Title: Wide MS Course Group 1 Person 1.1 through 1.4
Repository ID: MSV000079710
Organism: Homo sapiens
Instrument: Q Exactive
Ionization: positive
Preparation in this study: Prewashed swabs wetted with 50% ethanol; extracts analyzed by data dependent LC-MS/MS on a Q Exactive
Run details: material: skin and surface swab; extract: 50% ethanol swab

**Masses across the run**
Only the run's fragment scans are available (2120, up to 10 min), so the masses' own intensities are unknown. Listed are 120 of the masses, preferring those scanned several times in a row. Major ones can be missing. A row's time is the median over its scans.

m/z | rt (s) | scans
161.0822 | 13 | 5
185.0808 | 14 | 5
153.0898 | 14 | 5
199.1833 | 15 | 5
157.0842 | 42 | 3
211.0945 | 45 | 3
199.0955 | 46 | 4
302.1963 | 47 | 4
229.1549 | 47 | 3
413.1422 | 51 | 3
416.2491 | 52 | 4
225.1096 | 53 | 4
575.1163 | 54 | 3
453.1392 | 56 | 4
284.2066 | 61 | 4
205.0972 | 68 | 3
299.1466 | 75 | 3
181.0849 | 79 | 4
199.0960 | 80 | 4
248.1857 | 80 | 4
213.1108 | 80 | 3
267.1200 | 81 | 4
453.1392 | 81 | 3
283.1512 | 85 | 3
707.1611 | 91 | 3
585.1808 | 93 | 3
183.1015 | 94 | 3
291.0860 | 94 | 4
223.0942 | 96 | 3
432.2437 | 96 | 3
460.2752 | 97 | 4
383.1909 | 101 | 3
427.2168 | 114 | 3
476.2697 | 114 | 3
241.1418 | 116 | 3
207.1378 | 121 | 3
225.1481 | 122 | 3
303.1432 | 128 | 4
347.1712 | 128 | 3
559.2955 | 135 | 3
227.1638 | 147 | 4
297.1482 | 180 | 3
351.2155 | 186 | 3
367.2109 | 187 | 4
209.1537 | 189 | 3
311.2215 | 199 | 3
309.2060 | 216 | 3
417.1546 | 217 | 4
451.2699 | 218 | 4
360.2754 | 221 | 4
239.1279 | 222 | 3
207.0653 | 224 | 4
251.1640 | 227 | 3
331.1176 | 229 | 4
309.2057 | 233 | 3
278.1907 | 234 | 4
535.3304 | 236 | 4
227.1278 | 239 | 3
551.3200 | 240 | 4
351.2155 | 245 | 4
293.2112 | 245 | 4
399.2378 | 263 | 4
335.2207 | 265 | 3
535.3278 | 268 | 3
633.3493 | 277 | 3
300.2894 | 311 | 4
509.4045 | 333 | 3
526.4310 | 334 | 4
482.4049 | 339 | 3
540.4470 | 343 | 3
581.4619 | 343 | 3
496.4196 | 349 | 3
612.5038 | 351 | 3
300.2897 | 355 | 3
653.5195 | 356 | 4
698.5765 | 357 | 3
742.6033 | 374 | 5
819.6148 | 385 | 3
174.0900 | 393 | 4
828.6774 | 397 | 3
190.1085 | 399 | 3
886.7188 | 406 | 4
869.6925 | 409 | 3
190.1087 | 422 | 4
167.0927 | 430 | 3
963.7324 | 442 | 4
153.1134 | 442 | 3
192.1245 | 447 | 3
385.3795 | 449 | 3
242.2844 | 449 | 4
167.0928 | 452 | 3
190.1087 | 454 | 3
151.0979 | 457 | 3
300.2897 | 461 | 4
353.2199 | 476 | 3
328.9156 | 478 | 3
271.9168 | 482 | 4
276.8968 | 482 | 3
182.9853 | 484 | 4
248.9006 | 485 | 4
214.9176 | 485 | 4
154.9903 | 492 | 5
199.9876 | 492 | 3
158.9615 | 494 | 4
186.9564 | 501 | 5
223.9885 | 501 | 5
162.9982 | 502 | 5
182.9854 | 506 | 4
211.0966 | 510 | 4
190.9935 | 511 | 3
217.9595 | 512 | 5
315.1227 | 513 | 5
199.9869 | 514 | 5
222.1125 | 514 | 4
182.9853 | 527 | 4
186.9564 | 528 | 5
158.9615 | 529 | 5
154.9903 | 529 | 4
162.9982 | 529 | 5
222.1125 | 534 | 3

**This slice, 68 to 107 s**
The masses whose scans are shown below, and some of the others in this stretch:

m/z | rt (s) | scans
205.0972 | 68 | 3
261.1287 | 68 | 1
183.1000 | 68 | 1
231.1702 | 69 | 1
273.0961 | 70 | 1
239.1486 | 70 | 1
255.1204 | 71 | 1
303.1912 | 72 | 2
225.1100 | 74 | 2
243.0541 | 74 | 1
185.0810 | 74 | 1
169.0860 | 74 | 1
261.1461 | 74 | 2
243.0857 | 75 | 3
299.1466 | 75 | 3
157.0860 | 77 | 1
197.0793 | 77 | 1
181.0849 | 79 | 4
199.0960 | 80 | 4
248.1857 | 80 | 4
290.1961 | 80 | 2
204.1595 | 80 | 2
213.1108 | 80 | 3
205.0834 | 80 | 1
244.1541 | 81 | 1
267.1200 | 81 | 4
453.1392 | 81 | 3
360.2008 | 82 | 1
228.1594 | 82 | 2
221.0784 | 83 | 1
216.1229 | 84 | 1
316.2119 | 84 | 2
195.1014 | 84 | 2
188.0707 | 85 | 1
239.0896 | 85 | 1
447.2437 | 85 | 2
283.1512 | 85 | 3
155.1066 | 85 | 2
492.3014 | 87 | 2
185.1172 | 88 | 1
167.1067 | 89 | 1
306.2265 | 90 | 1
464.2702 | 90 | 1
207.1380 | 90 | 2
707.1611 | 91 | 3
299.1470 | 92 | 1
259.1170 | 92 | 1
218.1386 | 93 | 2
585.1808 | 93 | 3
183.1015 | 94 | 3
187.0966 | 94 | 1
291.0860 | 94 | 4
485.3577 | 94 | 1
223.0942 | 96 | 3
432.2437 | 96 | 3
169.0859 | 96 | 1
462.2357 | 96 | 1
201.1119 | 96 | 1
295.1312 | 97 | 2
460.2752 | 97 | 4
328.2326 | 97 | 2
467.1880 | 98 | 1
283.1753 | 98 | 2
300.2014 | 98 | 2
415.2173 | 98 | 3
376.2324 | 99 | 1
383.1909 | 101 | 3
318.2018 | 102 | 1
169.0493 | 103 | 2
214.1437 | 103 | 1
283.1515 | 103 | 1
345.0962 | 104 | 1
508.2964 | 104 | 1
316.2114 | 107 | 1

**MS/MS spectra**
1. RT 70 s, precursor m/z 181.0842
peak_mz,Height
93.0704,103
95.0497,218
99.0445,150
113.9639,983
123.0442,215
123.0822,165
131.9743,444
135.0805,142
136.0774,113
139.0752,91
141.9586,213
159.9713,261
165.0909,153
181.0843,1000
Best ion formula, uncertain: C8H14NaO3+. This ion alone may not settle the call. Much of the strong signal is not assigned to this ion.

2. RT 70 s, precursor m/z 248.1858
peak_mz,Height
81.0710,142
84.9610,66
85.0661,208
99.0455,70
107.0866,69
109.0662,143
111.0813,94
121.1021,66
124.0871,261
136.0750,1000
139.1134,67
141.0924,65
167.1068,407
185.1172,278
Best ion formula, uncertain: C12H26NO4+. Estimated probability 0.56.
Assigned peaks: 107.0866 C8H11+ | 111.0813 C7H11O+ | 121.1021 C9H13+ | 167.1068 C10H15O2+ | 185.1172 C10H17O3+

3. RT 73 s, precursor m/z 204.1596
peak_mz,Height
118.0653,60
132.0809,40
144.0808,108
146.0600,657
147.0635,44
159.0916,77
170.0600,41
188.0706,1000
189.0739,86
No confident match or formula.

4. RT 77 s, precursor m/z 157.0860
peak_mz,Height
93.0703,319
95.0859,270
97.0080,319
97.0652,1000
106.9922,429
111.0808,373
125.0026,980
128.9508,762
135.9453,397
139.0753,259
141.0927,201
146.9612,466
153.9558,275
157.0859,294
C8H13O3+; most likely C8H12O3 as [M+H]+. No structure assigned. Much of the strong signal is not assigned to this ion.

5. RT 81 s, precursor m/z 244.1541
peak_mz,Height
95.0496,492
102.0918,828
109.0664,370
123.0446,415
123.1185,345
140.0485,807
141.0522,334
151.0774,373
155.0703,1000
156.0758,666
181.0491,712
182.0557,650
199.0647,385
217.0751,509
Ion formula C12H22NO4+; adduct and structure open. Much of the strong signal is not assigned to this ion.

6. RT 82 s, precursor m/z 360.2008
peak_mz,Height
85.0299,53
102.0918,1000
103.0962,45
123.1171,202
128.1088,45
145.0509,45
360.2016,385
C17H30NO7+; most likely C17H29NO7 as [M+H]+. No structure assigned. This scan alone may not settle the call. Estimated probability 0.81.
Chance of each structure for C17H29NO7 [M+H]+: CC1(C)CC(OC(=O)CC(CC(=O)O)C(=O)O)CC(C)(C)N1CCO (in silico) 11% | not listed 89%
Assigned peaks: 102.0918 C5H12NO+ | 123.1171 C9H15+ | 360.2016 C17H30NO7+ (precursor)

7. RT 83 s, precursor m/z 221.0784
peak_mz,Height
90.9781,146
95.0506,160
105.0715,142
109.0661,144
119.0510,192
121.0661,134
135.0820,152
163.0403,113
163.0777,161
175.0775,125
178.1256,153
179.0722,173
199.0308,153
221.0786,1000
Best ion formula, uncertain: C10H14NaO4+. This scan alone may not settle the call.

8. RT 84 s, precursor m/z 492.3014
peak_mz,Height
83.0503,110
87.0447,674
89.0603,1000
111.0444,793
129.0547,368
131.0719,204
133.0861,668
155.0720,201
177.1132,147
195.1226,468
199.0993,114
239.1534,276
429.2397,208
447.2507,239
C20H46NO12+; most likely C20H42O12 as [M+NH4]+. No structure assigned. Estimated probability 0.94. Likely class: Organooxygen compounds.
Chance of each structure for C20H42O12 [M+NH4]+: OCCOCCOCCOCCOCC(O)C(O)COCCOCCOCCOCCO (in silico) 11% | not listed 89%
Assigned peaks: 87.0447 C4H7O2+ | 89.0603 C4H9O2+ | 111.0444 C6H7O2+ | 129.0547 C6H9O3+ | 133.0861 C6H13O3+ | 177.1132 C8H17O4+ | 195.1226 C8H19O5+ | 199.0993 C13H13NO+•

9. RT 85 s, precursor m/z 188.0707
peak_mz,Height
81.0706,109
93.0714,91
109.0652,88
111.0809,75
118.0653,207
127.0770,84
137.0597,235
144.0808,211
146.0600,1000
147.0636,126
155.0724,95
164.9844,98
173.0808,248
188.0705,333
Ion formula C11H10NO2+; adduct and structure open. Estimated probability 0.98.
Assigned peaks: 118.0653 C8H8N+ (C3H2O2 lost) | 144.0808 C10H10N+ (CO2 lost) | 146.0600 C9H8NO+ (C2H2O lost) | 188.0705 C11H10NO2+ (precursor)

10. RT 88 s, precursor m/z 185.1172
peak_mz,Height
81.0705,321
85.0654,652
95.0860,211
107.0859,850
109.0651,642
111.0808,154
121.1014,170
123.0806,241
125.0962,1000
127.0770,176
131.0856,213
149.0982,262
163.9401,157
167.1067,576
Ion formula C10H17O3+; adduct and structure open. Estimated probability 0.99.
Assigned peaks: 81.0705 C6H9+ | 85.0654 C5H9O+ | 95.0860 C7H11+ (C3H6O3 lost) | 107.0859 C8H11+ (C2H6O3 lost) | 109.0651 C7H9O+ (C3H8O2 lost) | 111.0808 C7H11O+ (C3H6O2 lost) | 121.1014 C9H13+ (CH2O2 + H2O lost) | 123.0806 C8H11O+ (C2H6O2 lost) | 125.0962 C8H13O+ (C2H4O2 lost) | 131.0856 C10H11+ (3 H2O lost) | 167.1067 C10H15O2+ (H2O lost)

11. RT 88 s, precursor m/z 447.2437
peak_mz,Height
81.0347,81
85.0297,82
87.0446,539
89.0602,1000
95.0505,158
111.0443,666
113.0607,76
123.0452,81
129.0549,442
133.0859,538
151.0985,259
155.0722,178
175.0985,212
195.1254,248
Small ions: 133.0859 C6H13O3+, 129.0549 C6H9O3+, 111.0443 C6H7O2+, 89.0602 C4H9O2+, 87.0446 C4H7O2+.

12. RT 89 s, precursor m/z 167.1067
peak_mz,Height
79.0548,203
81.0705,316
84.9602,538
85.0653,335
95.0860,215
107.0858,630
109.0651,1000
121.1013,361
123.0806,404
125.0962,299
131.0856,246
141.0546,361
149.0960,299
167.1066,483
C10H15O2+; most likely C10H14O2 as [M+H]+. No structure assigned. Estimated probability 0.90.
Assigned peaks: 79.0548 C6H7+ (C4H8O2 lost) | 81.0705 C6H9+ (C4H6O2 lost) | 85.0653 C5H9O+ (C5H6O lost) | 95.0860 C7H11+ (C3H4O2 lost) | 107.0858 C8H11+ (C2H4O2 lost) | 109.0651 C7H9O+ (C3H6O lost) | 121.1013 C9H13+ (CH2O2 lost) | 123.0806 C8H11O+ (C2H4O lost) | 125.0962 C8H13O+ (C2H2O lost) | 131.0856 C10H11+ (2 H2O lost) | 149.0960 C10H13O+ (H2O lost) | 167.1066 C10H15O2+ (precursor)

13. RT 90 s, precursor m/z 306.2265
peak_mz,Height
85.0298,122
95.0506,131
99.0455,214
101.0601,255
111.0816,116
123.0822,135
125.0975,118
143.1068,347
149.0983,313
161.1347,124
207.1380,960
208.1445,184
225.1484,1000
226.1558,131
Formula candidates: C15H32NO5+ 0.39. Small ions: 143.1068 C8H15O2+, 101.0601 C5H9O2+.

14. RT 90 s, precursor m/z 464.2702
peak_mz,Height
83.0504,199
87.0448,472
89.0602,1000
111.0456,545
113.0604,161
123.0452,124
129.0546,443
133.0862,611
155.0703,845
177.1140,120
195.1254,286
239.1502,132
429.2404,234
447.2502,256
Best ion formula, uncertain: C18H42NO12+. Estimated probability 0.57.
Chance of each structure for C18H38O12 [M+NH4]+: 2-[2,3,4,5,6-pentakis(2-hydroxyethoxy)hexoxy]ethanol, OCCOCC(OCCO)C(OCCO)C(OCCO)C(COCCO)OCCO 14% | not listed 86%
Assigned peaks: 87.0448 C4H7O2+ | 89.0602 C4H9O2+ | 113.0604 C6H9O2+ | 123.0452 C7H7O2+ | 129.0546 C6H9O3+ | 133.0862 C6H13O3+ | 155.0703 C8H11O3+ | 195.1254 C11H17NO2+• | 239.1502 C10H23O6+

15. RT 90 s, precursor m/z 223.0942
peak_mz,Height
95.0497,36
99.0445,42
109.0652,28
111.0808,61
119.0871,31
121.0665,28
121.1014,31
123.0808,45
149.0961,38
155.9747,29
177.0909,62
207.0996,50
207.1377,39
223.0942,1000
Best ion formula, uncertain: C10H16NaO4+.

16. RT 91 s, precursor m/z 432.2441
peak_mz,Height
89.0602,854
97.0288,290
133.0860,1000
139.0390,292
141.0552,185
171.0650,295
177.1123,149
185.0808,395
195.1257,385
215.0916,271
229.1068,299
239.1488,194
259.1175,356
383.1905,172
Best ion formula, uncertain: C17H38NO11+. This ion alone may not settle the call. Estimated probability 0.78.
Assigned peaks: 89.0602 C4H9O2+ | 97.0288 C5H5O2+ | 133.0860 C6H13O3+ | 139.0390 C7H7O3+ | 141.0552 C7H9O3+ | 171.0650 C8H11O4+ | 177.1123 C8H17O4+ | 185.0808 C9H13O4+ | 195.1257 C11H17NO2+• | 215.0916 C10H15O5+ | 229.1068 C11H17O5+ | 239.1488 C10H23O6+ | 383.1905 C16H31O10+

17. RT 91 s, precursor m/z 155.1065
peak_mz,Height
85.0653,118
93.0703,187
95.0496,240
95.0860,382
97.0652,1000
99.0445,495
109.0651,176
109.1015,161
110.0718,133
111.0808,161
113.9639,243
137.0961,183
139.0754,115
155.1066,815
Ion formula C9H15O2+; adduct and structure open. Estimated probability 1.00.
Assigned peaks: 85.0653 C5H9O+ (C4H6O lost) | 93.0703 C7H9+ (C2H6O2 lost) | 95.0496 C6H7O+ (C3H8O lost) | 95.0860 C7H11+ (C2H4O2 lost) | 97.0652 C6H9O+ (C3H6O lost) | 99.0445 C5H7O2+ (C4H8 lost) | 109.0651 C7H9O+ (C2H6O lost) | 109.1015 C8H13+ (CH2O2 lost) | 111.0808 C7H11O+ (C2H4O lost) | 137.0961 C9H13O+ (H2O lost) | 139.0754 C8H11O2+ (CH4 lost) | 155.1066 C9H15O2+ (precursor)

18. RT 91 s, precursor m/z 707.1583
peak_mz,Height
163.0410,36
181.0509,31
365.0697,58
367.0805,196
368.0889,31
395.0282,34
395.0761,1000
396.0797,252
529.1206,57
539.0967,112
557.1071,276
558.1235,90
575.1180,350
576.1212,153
Best ion formula, uncertain: C35H31O16+. Estimated probability 0.51.
Assigned peaks: 367.0805 C20H15O7+ | 395.0761 C21H15O8+ | 539.0967 C30H19O10+ | 557.1071 C30H21O11+ | 575.1180 C30H23O12+

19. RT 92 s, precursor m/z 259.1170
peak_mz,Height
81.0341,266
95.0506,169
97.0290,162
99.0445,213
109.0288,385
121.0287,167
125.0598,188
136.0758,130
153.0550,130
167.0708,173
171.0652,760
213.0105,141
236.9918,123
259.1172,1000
Small ions: 167.0708 C9H11O3+, 153.0550 C8H9O3+, 136.0758 C8H10NO+, 125.0598 C7H9O2+, 109.0288 C6H5O2+, 99.0445 C5H7O2+, 97.0290 C5H5O2+, 81.0341 C5H5O+.

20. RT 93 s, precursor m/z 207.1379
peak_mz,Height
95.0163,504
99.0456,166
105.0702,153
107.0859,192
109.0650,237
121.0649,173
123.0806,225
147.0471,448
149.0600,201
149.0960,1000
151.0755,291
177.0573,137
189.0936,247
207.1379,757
Ion formula C13H19O2+; adduct and structure open. Estimated probability 1.00.
Chance of each structure for C13H18O2 [M+H]+: CC1=CCC2(O1)C(C)=CC(=O)CC2(C)C 25% | 4-Oxo-b-ionone, CC(=O)C=CC1=C(C)C(=O)CCC1(C)C 12% | 3,5,5-trimethyl-4-[(E)-3-oxobut-1-enyl]cyclohex-3-en-1-one, CC(=O)C=CC1=C(C)CC(=O)CC1(C)C 7% | not listed 56%
Assigned peaks: 105.0702 C8H9+ | 107.0859 C8H11+ | 109.0650 C7H9O+ (C6H10O lost) | 121.0649 C8H9O+ (C5H10O lost) | 123.0806 C8H11O+ (C5H8O lost) | 149.0600 C9H9O2+ (C4H10 lost) | 149.0960 C10H13O+ (C3H6O lost) | 151.0755 C9H11O2+ (C4H8 lost) | 207.1379 C13H19O2+ (precursor)

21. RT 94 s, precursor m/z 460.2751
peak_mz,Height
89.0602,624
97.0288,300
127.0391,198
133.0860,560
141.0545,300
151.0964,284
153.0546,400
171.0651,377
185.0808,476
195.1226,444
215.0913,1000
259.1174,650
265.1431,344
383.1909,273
Formula candidates: C19H42NO11+ 0.41. Small ions: 153.0546 C8H9O3+, 141.0545 C7H9O3+, 133.0860 C6H13O3+, 127.0391 C6H7O3+, 97.0288 C5H5O2+, 89.0602 C4H9O2+.

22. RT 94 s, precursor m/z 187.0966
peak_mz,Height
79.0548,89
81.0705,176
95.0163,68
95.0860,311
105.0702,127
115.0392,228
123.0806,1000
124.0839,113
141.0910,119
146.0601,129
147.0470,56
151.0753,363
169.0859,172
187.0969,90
Ion formula C9H15O4+; adduct and structure open. Estimated probability 1.00.
Assigned peaks: 79.0548 C6H7+ | 81.0705 C6H9+ | 95.0860 C7H11+ (C2H4O4 lost) | 105.0702 C8H9+ | 115.0392 C5H7O3+ (C4H8O lost) | 123.0806 C8H11O+ (CH2O2 + H2O lost) | 141.0910 C8H13O2+ (CH2O2 lost) | 151.0753 C9H11O2+ (2 H2O lost) | 169.0859 C9H13O3+ (H2O lost) | 187.0969 C9H15O4+ (precursor)

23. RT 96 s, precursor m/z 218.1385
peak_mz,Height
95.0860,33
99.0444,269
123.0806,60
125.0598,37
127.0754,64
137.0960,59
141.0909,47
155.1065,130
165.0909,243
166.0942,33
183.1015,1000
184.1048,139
C10H20NO4+; most likely C10H16O4 as [M+NH4]+. No structure assigned. Estimated probability 0.99.
Chance of each structure for C10H16O4 [M+NH4]+: 6,9-dioxo-decanoic acid, CC(=O)CCC(=O)CCCCC(=O)O 18% | not listed 82%
Assigned peaks: 99.0444 C5H7O2+ | 123.0806 C8H11O+ | 127.0754 C7H11O2+ (C3H9NO2 lost) | 137.0960 C9H13O+ | 141.0909 C8H13O2+ (C2H7NO2 lost) | 155.1065 C9H15O2+ (CH5NO2 lost) | 165.0909 C10H13O2+ (2 H2O + NH3 lost) | 183.1015 C10H15O3+ (H2O + NH3 lost)

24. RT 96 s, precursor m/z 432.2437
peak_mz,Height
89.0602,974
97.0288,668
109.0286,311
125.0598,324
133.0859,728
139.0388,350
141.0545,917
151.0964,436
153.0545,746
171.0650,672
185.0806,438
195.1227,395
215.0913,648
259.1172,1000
Best ion formula, uncertain: C17H38NO11+. This ion alone may not settle the call. Estimated probability 0.65.
Assigned peaks: 89.0602 C4H9O2+ | 97.0288 C5H5O2+ | 109.0286 C6H5O2+ | 125.0598 C7H9O2+ | 133.0859 C6H13O3+ | 139.0388 C7H7O3+ | 141.0545 C7H9O3+ | 151.0964 C6H15O4+ | 153.0545 C8H9O3+ | 171.0650 C8H11O4+ | 185.0806 C9H13O4+ | 195.1227 C8H19O5+ | 215.0913 C10H15O5+

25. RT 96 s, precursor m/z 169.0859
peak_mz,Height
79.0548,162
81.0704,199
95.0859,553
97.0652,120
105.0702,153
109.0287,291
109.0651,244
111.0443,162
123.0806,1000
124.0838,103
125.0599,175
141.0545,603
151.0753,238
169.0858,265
Ion formula C9H13O3+; adduct and structure open. Estimated probability 1.00.
Assigned peaks: 79.0548 C6H7+ (C3H6O3 lost) | 81.0704 C6H9+ (C3H4O3 lost) | 95.0859 C7H11+ (C2H2O3 lost) | 97.0652 C6H9O+ (C3H4O2 lost) | 105.0702 C8H9+ (CH2O2 + H2O lost) | 109.0287 C6H5O2+ (C3H8O lost) | 109.0651 C7H9O+ (C2H4O2 lost) | 111.0443 C6H7O2+ (C3H6O lost) | 123.0806 C8H11O+ (CH2O2 lost) | 125.0599 C7H9O2+ (C2H4O lost) | 141.0545 C7H9O3+ (C2H4 lost) | 151.0753 C9H11O2+ (H2O lost) | 169.0858 C9H13O3+ (precursor)

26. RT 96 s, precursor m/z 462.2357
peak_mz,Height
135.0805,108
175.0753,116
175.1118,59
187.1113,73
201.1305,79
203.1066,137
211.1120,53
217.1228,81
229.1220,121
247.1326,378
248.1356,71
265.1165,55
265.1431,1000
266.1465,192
C21H36NO10+; most likely C21H32O10 as [M+NH4]+. No structure assigned. Estimated probability 0.99. Likely class: Prenol lipids.
Chance of each structure for C21H32O10 [M+NH4]+: dihydrophaseic acid 4-O-glucoside, CC(C=CC1(O)C2(C)COC1(C)CC(OC1OC(CO)C(O)C(O)C1O)C2)=CC(=O)O 28% | CC1C2(OC3OC(CO)C(O)C(O)C3O)CC34CC(=O)OC3(CC(O)C4C)C1(C)CO2 5% | not listed 67%
Assigned peaks: 135.0805 C9H11O+ | 175.0753 C11H11O2+ | 175.1118 C12H15O+ | 187.1113 C13H15O+ | 203.1066 C13H15O2+ | 211.1120 C15H15O+ | 217.1228 C14H17O2+ | 229.1220 C15H17O2+ | 247.1326 C15H19O3+ | 265.1431 C15H21O4+

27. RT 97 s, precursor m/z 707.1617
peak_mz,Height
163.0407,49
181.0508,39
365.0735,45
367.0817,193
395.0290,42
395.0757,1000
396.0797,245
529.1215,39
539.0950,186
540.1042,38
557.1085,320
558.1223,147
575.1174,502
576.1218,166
Best ion formula, uncertain: C35H31O16+. Estimated probability 0.51.
Assigned peaks: 367.0817 C20H15O7+ | 395.0757 C21H15O8+ | 557.1085 C30H21O11+ | 575.1174 C30H23O12+

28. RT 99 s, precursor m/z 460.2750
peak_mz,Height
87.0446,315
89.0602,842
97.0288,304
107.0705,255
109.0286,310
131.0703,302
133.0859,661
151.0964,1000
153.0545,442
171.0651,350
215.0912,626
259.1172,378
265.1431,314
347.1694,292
C20H38N5O7+; most likely C20H37N5O7 as [M+H]+. No structure assigned. This scan alone may not settle the call. Estimated probability 0.76.
Assigned peaks: 87.0446 C4H7O2+ | 89.0602 C4H9O2+ | 97.0288 C5H5O2+ | 107.0705 C4H11O3+ | 109.0286 C6H5O2+ | 131.0703 C6H11O3+ | 133.0859 C6H13O3+ | 151.0964 C6H15O4+ | 153.0545 C8H9O3+ | 171.0651 C8H11O4+ | 215.0912 C10H15O5+ | 259.1172 C12H19O6+ | 265.1431 C15H21O4+ | 347.1694 C14H25N3O7+•

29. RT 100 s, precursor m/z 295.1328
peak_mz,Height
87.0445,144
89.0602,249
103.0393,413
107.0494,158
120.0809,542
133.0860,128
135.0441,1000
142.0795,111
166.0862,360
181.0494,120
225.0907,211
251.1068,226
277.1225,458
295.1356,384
Mass differences fit H2O to 277.1225. Small ions: 133.0860 C6H13O3+, 120.0809 C8H10N+, 107.0494 C7H7O+, 103.0393 C4H7O3+, 89.0602 C4H9O2+, 87.0445 C4H7O2+.

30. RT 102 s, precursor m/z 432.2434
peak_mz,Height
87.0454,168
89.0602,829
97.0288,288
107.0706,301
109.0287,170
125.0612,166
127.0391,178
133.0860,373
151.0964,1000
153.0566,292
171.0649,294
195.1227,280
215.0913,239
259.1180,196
Best ion formula, uncertain: C17H38NO11+. This ion alone may not settle the call. Estimated probability 0.79.
Assigned peaks: 89.0602 C4H9O2+ | 97.0288 C5H5O2+ | 107.0706 C4H11O3+ | 109.0287 C6H5O2+ | 127.0391 C6H7O3+ | 133.0860 C6H13O3+ | 151.0964 C6H15O4+ | 153.0566 C11H7N+• | 171.0649 C8H11O4+ | 195.1227 C8H19O5+ | 215.0913 C10H15O5+

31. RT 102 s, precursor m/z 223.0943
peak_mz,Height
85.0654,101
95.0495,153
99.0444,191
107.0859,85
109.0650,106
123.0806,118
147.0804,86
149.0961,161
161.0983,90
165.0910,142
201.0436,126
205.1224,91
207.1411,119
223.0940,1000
Appears at about the same time as scan 23, and the two masses fit one molecule, C10H16O4, as [M+NH4]+ there and [M+Na]+ here. So this ion is probably C10H16NaO4+.
Assigned peaks: 85.0654 C5H9O+ | 95.0495 C6H7O+ | 99.0444 C5H7O2+ | 107.0859 C8H11+ | 109.0650 C7H9O+ | 123.0806 C8H11O+ | 147.0804 C10H11O+ | 149.0961 C10H13O+ | 165.0910 C10H13O2+ | 223.0940 C10H16NaO4+ (precursor)

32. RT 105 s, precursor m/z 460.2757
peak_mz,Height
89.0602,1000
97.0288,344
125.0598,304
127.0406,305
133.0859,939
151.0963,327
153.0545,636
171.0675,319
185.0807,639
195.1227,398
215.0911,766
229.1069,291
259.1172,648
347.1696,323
C20H38N5O7+; most likely C20H37N5O7 as [M+H]+. No structure assigned. This scan alone may not settle the call. Estimated probability 0.85.
Assigned peaks: 89.0602 C4H9O2+ | 97.0288 C5H5O2+ | 125.0598 C7H9O2+ | 133.0859 C6H13O3+ | 151.0963 C6H15O4+ | 153.0545 C8H9O3+ | 171.0675 C9H7N4+ | 185.0807 C9H13O4+ | 195.1227 C8H19O5+ | 215.0911 C10H15O5+ | 229.1069 C11H17O5+ | 259.1172 C12H19O6+ | 347.1696 C14H25N3O7+•

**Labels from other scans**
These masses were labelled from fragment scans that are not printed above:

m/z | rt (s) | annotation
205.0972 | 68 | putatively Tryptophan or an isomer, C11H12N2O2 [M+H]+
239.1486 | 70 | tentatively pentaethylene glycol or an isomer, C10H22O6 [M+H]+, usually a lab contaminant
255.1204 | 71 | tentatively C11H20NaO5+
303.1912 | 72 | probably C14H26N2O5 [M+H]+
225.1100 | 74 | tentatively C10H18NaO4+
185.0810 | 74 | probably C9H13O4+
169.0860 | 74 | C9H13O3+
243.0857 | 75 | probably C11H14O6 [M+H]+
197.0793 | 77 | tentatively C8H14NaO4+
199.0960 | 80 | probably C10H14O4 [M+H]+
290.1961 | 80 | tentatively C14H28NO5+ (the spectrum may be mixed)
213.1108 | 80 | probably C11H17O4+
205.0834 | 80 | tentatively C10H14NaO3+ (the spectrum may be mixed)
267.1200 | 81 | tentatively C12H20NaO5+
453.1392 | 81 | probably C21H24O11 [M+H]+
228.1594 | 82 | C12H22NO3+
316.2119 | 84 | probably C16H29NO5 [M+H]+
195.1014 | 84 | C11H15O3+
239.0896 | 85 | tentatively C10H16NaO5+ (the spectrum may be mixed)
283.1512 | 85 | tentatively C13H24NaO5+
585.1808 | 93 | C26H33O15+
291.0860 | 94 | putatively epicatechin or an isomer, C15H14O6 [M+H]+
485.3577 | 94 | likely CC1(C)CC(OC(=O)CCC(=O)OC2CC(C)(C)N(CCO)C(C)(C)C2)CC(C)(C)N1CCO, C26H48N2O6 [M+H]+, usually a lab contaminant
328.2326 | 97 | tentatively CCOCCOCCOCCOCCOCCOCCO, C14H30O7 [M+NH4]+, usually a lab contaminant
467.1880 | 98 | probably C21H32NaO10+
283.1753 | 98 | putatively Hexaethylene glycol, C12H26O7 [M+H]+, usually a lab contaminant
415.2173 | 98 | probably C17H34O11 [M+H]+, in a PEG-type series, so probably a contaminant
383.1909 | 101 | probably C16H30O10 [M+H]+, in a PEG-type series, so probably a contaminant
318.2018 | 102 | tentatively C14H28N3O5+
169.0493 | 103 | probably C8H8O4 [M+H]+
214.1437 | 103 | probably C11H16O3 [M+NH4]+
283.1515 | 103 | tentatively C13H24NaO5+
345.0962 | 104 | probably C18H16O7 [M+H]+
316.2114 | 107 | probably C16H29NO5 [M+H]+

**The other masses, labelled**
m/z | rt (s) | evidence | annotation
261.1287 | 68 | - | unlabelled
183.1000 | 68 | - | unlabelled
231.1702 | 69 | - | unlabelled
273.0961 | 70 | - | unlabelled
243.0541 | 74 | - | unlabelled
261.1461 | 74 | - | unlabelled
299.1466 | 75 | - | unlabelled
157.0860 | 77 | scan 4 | probably C8H12O3 [M+H]+ (the spectrum may be mixed)
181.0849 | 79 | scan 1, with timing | tentatively C8H14NaO3+ (the spectrum may be mixed), though it may just be [M+H-H2O]+ of the molecule that gives 199.0960 (C10H14O4)
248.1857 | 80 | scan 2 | tentatively C12H26NO4+
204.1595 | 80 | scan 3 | unlabelled
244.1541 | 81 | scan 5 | probably C12H22NO4+ (the spectrum may be mixed)
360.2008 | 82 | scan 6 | probably C17H29NO7 [M+H]+
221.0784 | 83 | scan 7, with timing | probably [M+Na]+ of the molecule that gives 199.0960 (C10H14O4)
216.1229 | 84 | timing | probably [M+NH4]+ of the molecule that gives 199.0960 (C10H14O4)
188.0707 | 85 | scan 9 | C11H10NO2+
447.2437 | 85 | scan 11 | unlabelled
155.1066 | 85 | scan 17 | C9H15O2+
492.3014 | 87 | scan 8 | probably C20H42O12 [M+NH4]+
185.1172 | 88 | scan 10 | C10H17O3+
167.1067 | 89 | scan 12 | probably C10H14O2 [M+H]+
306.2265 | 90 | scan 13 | unlabelled
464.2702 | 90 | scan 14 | tentatively C18H42NO12+
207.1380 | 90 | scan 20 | C13H19O2+
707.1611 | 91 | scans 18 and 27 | tentatively C35H31O16+
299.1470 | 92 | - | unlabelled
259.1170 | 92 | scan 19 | unlabelled
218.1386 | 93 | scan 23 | probably C10H16O4 [M+NH4]+
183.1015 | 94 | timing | probably [M+H-H2O]+ of the molecule that gives 218.1386 (C10H16O4)
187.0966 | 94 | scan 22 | C9H15O4+
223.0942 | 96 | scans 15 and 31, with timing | probably [M+Na]+ of the molecule that gives 218.1386 (C10H16O4)
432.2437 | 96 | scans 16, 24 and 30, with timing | probably [M+NH4]+ of the molecule that gives 415.2173 (C17H34O11), in a PEG-type series, so probably a contaminant
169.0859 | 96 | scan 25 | C9H13O3+
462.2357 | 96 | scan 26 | probably C21H32O10 [M+NH4]+
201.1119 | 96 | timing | probably [M+H]+ of the molecule that gives 218.1386 (C10H16O4)
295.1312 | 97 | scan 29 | unlabelled
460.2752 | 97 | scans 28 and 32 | probably C20H37N5O7 [M+H]+
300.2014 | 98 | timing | probably [M+NH4]+ of the molecule that gives 283.1753 (putatively Hexaethylene glycol), usually a lab contaminant
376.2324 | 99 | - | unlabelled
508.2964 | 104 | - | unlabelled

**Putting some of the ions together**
- At 80 s, 3 masses probably come from one molecule, C10H14O4: 199.0960 [M+H]+, 221.0784 [M+Na]+ and 216.1229 [M+NH4]+.
- At 93 s, 4 masses probably come from one molecule, C10H16O4: 218.1386 [M+NH4]+, 201.1119 [M+H]+, 223.0942 [M+Na]+ and 183.1015 [M+H-H2O]+.
- At 98 s, 2 masses probably come from one molecule, putatively Hexaethylene glycol (C12H26O7), usually a lab contaminant: 283.1753 [M+H]+ and 300.2014 [M+NH4]+.
- At 98 s, 2 masses probably come from one molecule, C17H34O11, in a PEG-type series, so probably a contaminant: 415.2173 [M+H]+ and 432.2437 [M+NH4]+.